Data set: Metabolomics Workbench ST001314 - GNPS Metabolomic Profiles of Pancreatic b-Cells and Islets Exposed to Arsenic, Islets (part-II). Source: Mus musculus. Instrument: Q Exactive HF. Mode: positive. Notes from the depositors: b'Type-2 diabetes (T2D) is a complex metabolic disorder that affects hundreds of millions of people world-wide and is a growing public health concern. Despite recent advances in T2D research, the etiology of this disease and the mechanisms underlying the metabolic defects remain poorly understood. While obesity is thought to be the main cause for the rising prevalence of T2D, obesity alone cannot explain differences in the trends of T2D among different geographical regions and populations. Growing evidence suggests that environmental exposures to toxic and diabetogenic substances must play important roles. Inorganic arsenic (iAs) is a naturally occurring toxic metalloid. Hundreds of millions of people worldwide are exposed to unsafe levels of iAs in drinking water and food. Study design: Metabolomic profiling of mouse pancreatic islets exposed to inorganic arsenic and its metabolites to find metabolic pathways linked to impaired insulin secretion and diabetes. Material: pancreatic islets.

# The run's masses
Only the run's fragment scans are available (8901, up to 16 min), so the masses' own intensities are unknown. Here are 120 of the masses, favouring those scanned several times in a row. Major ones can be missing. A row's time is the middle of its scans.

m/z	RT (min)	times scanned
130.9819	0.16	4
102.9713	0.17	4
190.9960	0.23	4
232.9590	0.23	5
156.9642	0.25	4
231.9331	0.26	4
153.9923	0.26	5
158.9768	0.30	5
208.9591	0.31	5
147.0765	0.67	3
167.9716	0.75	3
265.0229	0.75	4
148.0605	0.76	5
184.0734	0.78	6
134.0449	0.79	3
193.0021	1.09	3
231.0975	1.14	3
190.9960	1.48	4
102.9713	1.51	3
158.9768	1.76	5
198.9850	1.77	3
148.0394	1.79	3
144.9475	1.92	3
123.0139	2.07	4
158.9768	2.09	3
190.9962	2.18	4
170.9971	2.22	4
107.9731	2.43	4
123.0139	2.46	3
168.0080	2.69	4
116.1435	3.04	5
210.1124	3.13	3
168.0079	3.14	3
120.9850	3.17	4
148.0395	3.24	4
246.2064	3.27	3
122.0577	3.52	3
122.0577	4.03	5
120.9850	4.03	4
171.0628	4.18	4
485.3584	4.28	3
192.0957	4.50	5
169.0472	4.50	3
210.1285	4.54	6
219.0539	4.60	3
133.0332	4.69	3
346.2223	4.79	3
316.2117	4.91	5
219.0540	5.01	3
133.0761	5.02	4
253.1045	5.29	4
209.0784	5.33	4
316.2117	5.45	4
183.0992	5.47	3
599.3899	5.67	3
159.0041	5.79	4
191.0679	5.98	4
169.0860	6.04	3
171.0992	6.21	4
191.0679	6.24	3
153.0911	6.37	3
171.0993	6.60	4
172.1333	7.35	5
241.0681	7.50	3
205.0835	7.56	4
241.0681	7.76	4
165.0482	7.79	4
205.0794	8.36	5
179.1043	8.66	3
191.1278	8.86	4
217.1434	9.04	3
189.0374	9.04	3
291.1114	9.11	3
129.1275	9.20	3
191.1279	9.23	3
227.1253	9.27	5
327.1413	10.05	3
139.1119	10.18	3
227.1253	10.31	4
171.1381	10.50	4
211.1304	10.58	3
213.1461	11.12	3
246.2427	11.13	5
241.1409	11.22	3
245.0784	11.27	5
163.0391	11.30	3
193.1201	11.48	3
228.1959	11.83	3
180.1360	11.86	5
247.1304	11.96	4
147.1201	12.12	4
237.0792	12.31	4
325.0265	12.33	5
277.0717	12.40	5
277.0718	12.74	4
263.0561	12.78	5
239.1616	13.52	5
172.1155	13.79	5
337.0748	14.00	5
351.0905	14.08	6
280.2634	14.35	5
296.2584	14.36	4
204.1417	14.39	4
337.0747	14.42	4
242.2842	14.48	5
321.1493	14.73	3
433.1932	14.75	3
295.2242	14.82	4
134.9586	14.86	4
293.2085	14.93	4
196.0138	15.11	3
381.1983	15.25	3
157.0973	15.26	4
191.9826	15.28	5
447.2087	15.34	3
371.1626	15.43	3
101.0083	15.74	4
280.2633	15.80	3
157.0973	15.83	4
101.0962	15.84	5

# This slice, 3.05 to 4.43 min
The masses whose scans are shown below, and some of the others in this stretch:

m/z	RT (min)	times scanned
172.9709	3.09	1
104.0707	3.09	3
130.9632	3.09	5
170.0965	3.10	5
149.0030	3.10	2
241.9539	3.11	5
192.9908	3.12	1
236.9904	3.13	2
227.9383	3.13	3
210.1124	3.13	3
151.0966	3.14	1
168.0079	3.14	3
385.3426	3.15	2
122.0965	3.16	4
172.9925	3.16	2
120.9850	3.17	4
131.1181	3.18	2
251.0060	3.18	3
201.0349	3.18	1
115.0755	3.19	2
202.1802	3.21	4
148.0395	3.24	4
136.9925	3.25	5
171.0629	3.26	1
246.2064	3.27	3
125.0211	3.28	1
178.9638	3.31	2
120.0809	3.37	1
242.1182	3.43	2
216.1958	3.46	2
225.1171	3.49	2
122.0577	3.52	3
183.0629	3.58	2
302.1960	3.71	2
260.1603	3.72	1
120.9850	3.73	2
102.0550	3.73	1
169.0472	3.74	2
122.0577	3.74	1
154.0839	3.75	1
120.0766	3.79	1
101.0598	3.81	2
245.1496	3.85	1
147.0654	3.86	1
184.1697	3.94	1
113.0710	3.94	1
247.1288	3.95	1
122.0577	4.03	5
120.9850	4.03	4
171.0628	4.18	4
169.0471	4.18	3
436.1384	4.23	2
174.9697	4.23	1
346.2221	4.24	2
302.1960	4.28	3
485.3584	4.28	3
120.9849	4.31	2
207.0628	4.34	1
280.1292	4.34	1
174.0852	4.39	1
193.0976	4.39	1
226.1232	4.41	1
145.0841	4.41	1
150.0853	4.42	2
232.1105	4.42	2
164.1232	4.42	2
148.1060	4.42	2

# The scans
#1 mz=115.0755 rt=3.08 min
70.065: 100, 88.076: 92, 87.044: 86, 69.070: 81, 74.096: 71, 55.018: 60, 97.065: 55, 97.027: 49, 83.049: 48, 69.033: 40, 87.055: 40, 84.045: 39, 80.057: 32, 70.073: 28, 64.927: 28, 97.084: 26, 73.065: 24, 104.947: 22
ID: Losses from the precursor: H2O to 97.065, C2H4 to 87.044, CH4O to 83.049, CH2O2 to 69.070.

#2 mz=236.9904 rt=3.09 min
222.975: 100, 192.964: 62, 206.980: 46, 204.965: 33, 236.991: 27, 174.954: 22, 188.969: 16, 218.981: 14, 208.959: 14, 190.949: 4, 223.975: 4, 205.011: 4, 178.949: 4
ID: Likely inorganic or metal-containing ion.

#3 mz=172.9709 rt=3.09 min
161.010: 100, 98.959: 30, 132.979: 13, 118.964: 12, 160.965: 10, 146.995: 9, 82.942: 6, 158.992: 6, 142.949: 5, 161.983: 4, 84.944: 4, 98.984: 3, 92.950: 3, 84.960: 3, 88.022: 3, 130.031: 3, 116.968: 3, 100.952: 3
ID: Likely inorganic or metal-containing ion.

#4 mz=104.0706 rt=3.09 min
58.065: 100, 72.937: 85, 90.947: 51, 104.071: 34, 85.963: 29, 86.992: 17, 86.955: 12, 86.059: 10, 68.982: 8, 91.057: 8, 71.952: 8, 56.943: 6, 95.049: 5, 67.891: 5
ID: [M+H]+ of C4H9NO2; best candidate, uncertain: 2-aminobutyric acid, CCC(N)C(=O)O. Much of the strong signal is not assigned to this ion.

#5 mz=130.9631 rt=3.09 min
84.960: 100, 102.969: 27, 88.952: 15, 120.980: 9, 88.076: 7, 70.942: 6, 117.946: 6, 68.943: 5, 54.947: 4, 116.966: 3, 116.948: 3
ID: Likely inorganic or metal-containing ion.

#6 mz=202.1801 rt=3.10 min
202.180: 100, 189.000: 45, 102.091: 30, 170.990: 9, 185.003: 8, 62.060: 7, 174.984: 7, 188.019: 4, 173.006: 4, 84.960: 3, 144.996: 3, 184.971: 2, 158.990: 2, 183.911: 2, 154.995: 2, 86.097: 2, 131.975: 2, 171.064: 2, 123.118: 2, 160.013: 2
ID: Ion formula C11H24NO2+; adduct and structure open.

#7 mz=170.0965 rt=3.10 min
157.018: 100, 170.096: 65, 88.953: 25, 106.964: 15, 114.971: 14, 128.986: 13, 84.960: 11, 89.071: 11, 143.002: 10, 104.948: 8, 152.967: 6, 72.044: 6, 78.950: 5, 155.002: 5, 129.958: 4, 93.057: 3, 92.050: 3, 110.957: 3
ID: Ion formula probably C12H12N+. Much of the strong signal is not assigned to this ion.

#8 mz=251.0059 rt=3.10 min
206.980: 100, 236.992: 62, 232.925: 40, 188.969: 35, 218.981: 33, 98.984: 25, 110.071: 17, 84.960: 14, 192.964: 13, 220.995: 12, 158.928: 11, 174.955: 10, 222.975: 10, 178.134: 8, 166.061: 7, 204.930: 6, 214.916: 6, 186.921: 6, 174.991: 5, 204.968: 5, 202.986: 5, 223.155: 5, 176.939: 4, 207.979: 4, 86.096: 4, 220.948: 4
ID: Likely inorganic or metal-containing ion.

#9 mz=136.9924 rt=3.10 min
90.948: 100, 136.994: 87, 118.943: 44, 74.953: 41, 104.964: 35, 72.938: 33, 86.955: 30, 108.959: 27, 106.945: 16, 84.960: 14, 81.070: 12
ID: Likely inorganic or metal-containing ion.

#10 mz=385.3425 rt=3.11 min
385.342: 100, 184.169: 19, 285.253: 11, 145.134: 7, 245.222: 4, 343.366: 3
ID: Ion formula probably C22H45N2O3+.
Candidates for C22H44N2O3 [M+H]+, with the chance of each: 10% CC1(C)CC(O)CC(C)(C)N1CCOCCN1C(C)(C)CC(O)CC1(C)C (in silico); 90% something else
Peaks: 145.134 C7H17N2O+; 184.169 C11H22NO+; 245.222 C13H29N2O2+; 285.253 C16H33N2O2+; 385.342 precursor

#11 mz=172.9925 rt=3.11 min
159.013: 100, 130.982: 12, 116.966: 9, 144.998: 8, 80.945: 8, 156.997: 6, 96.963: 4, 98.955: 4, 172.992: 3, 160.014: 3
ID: Likely inorganic or metal-containing ion.

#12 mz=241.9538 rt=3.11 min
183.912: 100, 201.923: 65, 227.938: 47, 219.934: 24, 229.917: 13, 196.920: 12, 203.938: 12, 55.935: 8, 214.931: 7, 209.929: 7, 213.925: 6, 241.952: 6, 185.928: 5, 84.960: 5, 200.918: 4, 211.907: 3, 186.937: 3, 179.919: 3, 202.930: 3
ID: Likely inorganic or metal-containing ion.

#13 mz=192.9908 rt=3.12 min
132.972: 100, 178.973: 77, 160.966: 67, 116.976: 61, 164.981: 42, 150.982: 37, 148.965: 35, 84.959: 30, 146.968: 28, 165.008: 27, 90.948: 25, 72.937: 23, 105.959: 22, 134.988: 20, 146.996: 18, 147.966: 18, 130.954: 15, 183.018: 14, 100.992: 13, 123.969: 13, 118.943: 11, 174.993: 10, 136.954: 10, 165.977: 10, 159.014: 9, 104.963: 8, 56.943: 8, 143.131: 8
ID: Likely inorganic or metal-containing ion.

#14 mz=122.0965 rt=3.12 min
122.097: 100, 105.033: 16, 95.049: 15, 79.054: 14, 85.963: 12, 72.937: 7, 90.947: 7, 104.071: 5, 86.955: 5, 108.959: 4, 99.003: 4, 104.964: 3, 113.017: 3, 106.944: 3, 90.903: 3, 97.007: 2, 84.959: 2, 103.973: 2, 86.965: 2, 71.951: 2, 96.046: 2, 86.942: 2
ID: Ion formula probably C8H12N+. The call may need more than this one scan.

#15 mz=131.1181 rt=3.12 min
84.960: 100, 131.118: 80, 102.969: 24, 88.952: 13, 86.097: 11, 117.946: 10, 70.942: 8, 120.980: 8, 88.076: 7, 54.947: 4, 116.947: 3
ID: Likely inorganic or metal-containing ion.

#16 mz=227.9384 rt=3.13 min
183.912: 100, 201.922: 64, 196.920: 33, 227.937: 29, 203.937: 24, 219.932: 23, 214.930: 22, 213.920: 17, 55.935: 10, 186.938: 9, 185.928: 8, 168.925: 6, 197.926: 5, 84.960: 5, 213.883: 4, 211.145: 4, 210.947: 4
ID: Likely inorganic or metal-containing ion.

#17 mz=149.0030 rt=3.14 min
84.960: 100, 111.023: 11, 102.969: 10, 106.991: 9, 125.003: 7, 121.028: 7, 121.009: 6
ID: Likely calcium adduct ion: CaC5H5N2O+.

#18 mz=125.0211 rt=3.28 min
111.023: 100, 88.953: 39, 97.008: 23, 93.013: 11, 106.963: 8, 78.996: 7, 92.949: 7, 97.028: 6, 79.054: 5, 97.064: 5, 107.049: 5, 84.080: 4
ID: No annotation.

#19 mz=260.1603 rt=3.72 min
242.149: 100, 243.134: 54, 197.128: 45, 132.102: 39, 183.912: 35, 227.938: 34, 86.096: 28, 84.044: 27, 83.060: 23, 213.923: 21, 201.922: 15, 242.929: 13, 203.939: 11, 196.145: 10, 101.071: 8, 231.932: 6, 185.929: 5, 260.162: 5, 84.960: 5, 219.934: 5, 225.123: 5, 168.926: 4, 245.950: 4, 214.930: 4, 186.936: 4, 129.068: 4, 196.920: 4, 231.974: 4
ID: Likely formula C11H21N3O4 ([M+H]+, ion C11H22N3O4+).
Peaks: 83.060 C4H7N2+; 84.044 C4H6NO+; 86.096 C5H12N+; 101.071 C4H9N2O+; 132.102 C6H14NO2+; 196.145 C10H18N3O+; 197.128 C10H17N2O2+; 225.123 C11H17N2O3+; 242.149 C11H20N3O3+; 243.134 C11H19N2O4+; 260.162 precursor

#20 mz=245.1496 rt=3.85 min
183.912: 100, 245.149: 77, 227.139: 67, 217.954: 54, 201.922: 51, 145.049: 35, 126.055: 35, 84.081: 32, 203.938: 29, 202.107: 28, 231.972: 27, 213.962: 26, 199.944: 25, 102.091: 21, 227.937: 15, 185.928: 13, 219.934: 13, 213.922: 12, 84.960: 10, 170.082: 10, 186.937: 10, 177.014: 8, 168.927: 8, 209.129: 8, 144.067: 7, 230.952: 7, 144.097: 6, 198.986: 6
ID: Losses from the precursor: H2O to 227.139.

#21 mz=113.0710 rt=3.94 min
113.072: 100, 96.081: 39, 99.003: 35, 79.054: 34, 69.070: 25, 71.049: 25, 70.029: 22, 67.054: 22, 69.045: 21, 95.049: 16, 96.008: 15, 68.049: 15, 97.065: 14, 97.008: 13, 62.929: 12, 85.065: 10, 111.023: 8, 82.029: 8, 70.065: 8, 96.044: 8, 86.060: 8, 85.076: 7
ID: Likely formula C5H8N2O ([M+H]+, ion C5H9N2O+).

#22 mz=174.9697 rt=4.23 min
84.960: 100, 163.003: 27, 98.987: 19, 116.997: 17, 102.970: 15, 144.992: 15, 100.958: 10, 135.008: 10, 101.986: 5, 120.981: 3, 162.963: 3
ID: Likely inorganic or metal-containing ion.

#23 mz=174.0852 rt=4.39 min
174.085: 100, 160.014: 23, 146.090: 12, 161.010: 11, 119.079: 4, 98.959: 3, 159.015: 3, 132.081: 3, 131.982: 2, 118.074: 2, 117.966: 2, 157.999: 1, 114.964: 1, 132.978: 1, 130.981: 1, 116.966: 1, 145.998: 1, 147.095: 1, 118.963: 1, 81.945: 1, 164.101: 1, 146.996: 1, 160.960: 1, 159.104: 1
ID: Losses from the precursor: CO to 146.090.

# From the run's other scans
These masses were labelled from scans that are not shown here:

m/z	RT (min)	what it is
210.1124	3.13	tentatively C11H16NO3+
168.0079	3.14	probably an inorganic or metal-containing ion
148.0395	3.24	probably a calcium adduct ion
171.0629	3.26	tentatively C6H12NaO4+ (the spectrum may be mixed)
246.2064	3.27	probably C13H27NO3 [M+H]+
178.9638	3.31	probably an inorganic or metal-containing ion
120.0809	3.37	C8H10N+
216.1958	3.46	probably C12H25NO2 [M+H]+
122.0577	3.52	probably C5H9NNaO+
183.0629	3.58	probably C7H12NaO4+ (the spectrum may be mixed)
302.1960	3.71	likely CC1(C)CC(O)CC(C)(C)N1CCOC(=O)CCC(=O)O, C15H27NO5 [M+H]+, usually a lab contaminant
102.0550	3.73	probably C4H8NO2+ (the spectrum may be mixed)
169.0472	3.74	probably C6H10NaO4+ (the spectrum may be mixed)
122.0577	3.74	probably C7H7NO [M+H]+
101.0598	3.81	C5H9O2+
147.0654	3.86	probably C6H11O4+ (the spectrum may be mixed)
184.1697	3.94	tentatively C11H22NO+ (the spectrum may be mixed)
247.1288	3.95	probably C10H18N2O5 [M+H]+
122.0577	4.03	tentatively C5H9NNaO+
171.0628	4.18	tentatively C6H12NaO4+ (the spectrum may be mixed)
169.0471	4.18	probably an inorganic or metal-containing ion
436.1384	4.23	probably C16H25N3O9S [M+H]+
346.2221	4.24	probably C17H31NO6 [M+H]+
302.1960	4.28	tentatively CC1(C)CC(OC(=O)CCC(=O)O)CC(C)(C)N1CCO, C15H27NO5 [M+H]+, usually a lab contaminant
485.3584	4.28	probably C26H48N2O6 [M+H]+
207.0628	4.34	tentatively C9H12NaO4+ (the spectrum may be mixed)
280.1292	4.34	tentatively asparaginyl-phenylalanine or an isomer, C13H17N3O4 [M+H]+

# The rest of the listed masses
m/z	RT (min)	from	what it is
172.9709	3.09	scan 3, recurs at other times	probably an inorganic or metal-containing ion (perhaps background, or a peak's tail)
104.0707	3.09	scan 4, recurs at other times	tentatively 2-aminobutyric acid, C4H9NO2 [M+H]+ (the spectrum may be mixed) (perhaps background, or a peak's tail)
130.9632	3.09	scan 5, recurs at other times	probably an inorganic or metal-containing ion (perhaps background, or a peak's tail)
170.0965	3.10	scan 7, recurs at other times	tentatively C12H12N+ (the spectrum may be mixed) (perhaps background, or a peak's tail)
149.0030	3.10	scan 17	probably a calcium adduct ion
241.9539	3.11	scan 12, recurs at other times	probably an inorganic or metal-containing ion (perhaps background, or a peak's tail)
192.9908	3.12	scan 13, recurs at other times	probably an inorganic or metal-containing ion (perhaps background, or a peak's tail)
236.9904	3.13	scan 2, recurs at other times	probably an inorganic or metal-containing ion (perhaps background, or a peak's tail)
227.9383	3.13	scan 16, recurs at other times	probably an inorganic or metal-containing ion (perhaps background, or a peak's tail)
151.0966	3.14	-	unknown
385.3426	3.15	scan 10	tentatively C22H45N2O3+
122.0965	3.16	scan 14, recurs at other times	tentatively C8H12N+ (perhaps background, or a peak's tail)
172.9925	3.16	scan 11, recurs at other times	probably an inorganic or metal-containing ion (perhaps background, or a peak's tail)
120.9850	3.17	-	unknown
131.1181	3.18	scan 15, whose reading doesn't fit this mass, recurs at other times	unknown (perhaps background, or a peak's tail)
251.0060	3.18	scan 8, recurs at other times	probably an inorganic or metal-containing ion (perhaps background, or a peak's tail)
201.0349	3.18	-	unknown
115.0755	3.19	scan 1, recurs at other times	unknown (perhaps background, or a peak's tail)
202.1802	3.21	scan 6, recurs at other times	probably C11H24NO2+ (perhaps background, or a peak's tail)
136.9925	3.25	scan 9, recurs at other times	probably an inorganic or metal-containing ion (perhaps background, or a peak's tail)
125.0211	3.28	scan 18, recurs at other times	unknown (perhaps background, or a peak's tail)
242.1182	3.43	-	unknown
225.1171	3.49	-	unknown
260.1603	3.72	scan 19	probably C11H21N3O4 [M+H]+
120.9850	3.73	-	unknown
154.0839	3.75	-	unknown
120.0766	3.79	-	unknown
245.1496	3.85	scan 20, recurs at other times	unknown (perhaps background, or a peak's tail)
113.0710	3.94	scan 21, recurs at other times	probably C5H8N2O [M+H]+ (perhaps background, or a peak's tail)
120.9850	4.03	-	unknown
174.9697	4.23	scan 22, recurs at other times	probably an inorganic or metal-containing ion (perhaps background, or a peak's tail)
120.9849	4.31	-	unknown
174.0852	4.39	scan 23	unknown
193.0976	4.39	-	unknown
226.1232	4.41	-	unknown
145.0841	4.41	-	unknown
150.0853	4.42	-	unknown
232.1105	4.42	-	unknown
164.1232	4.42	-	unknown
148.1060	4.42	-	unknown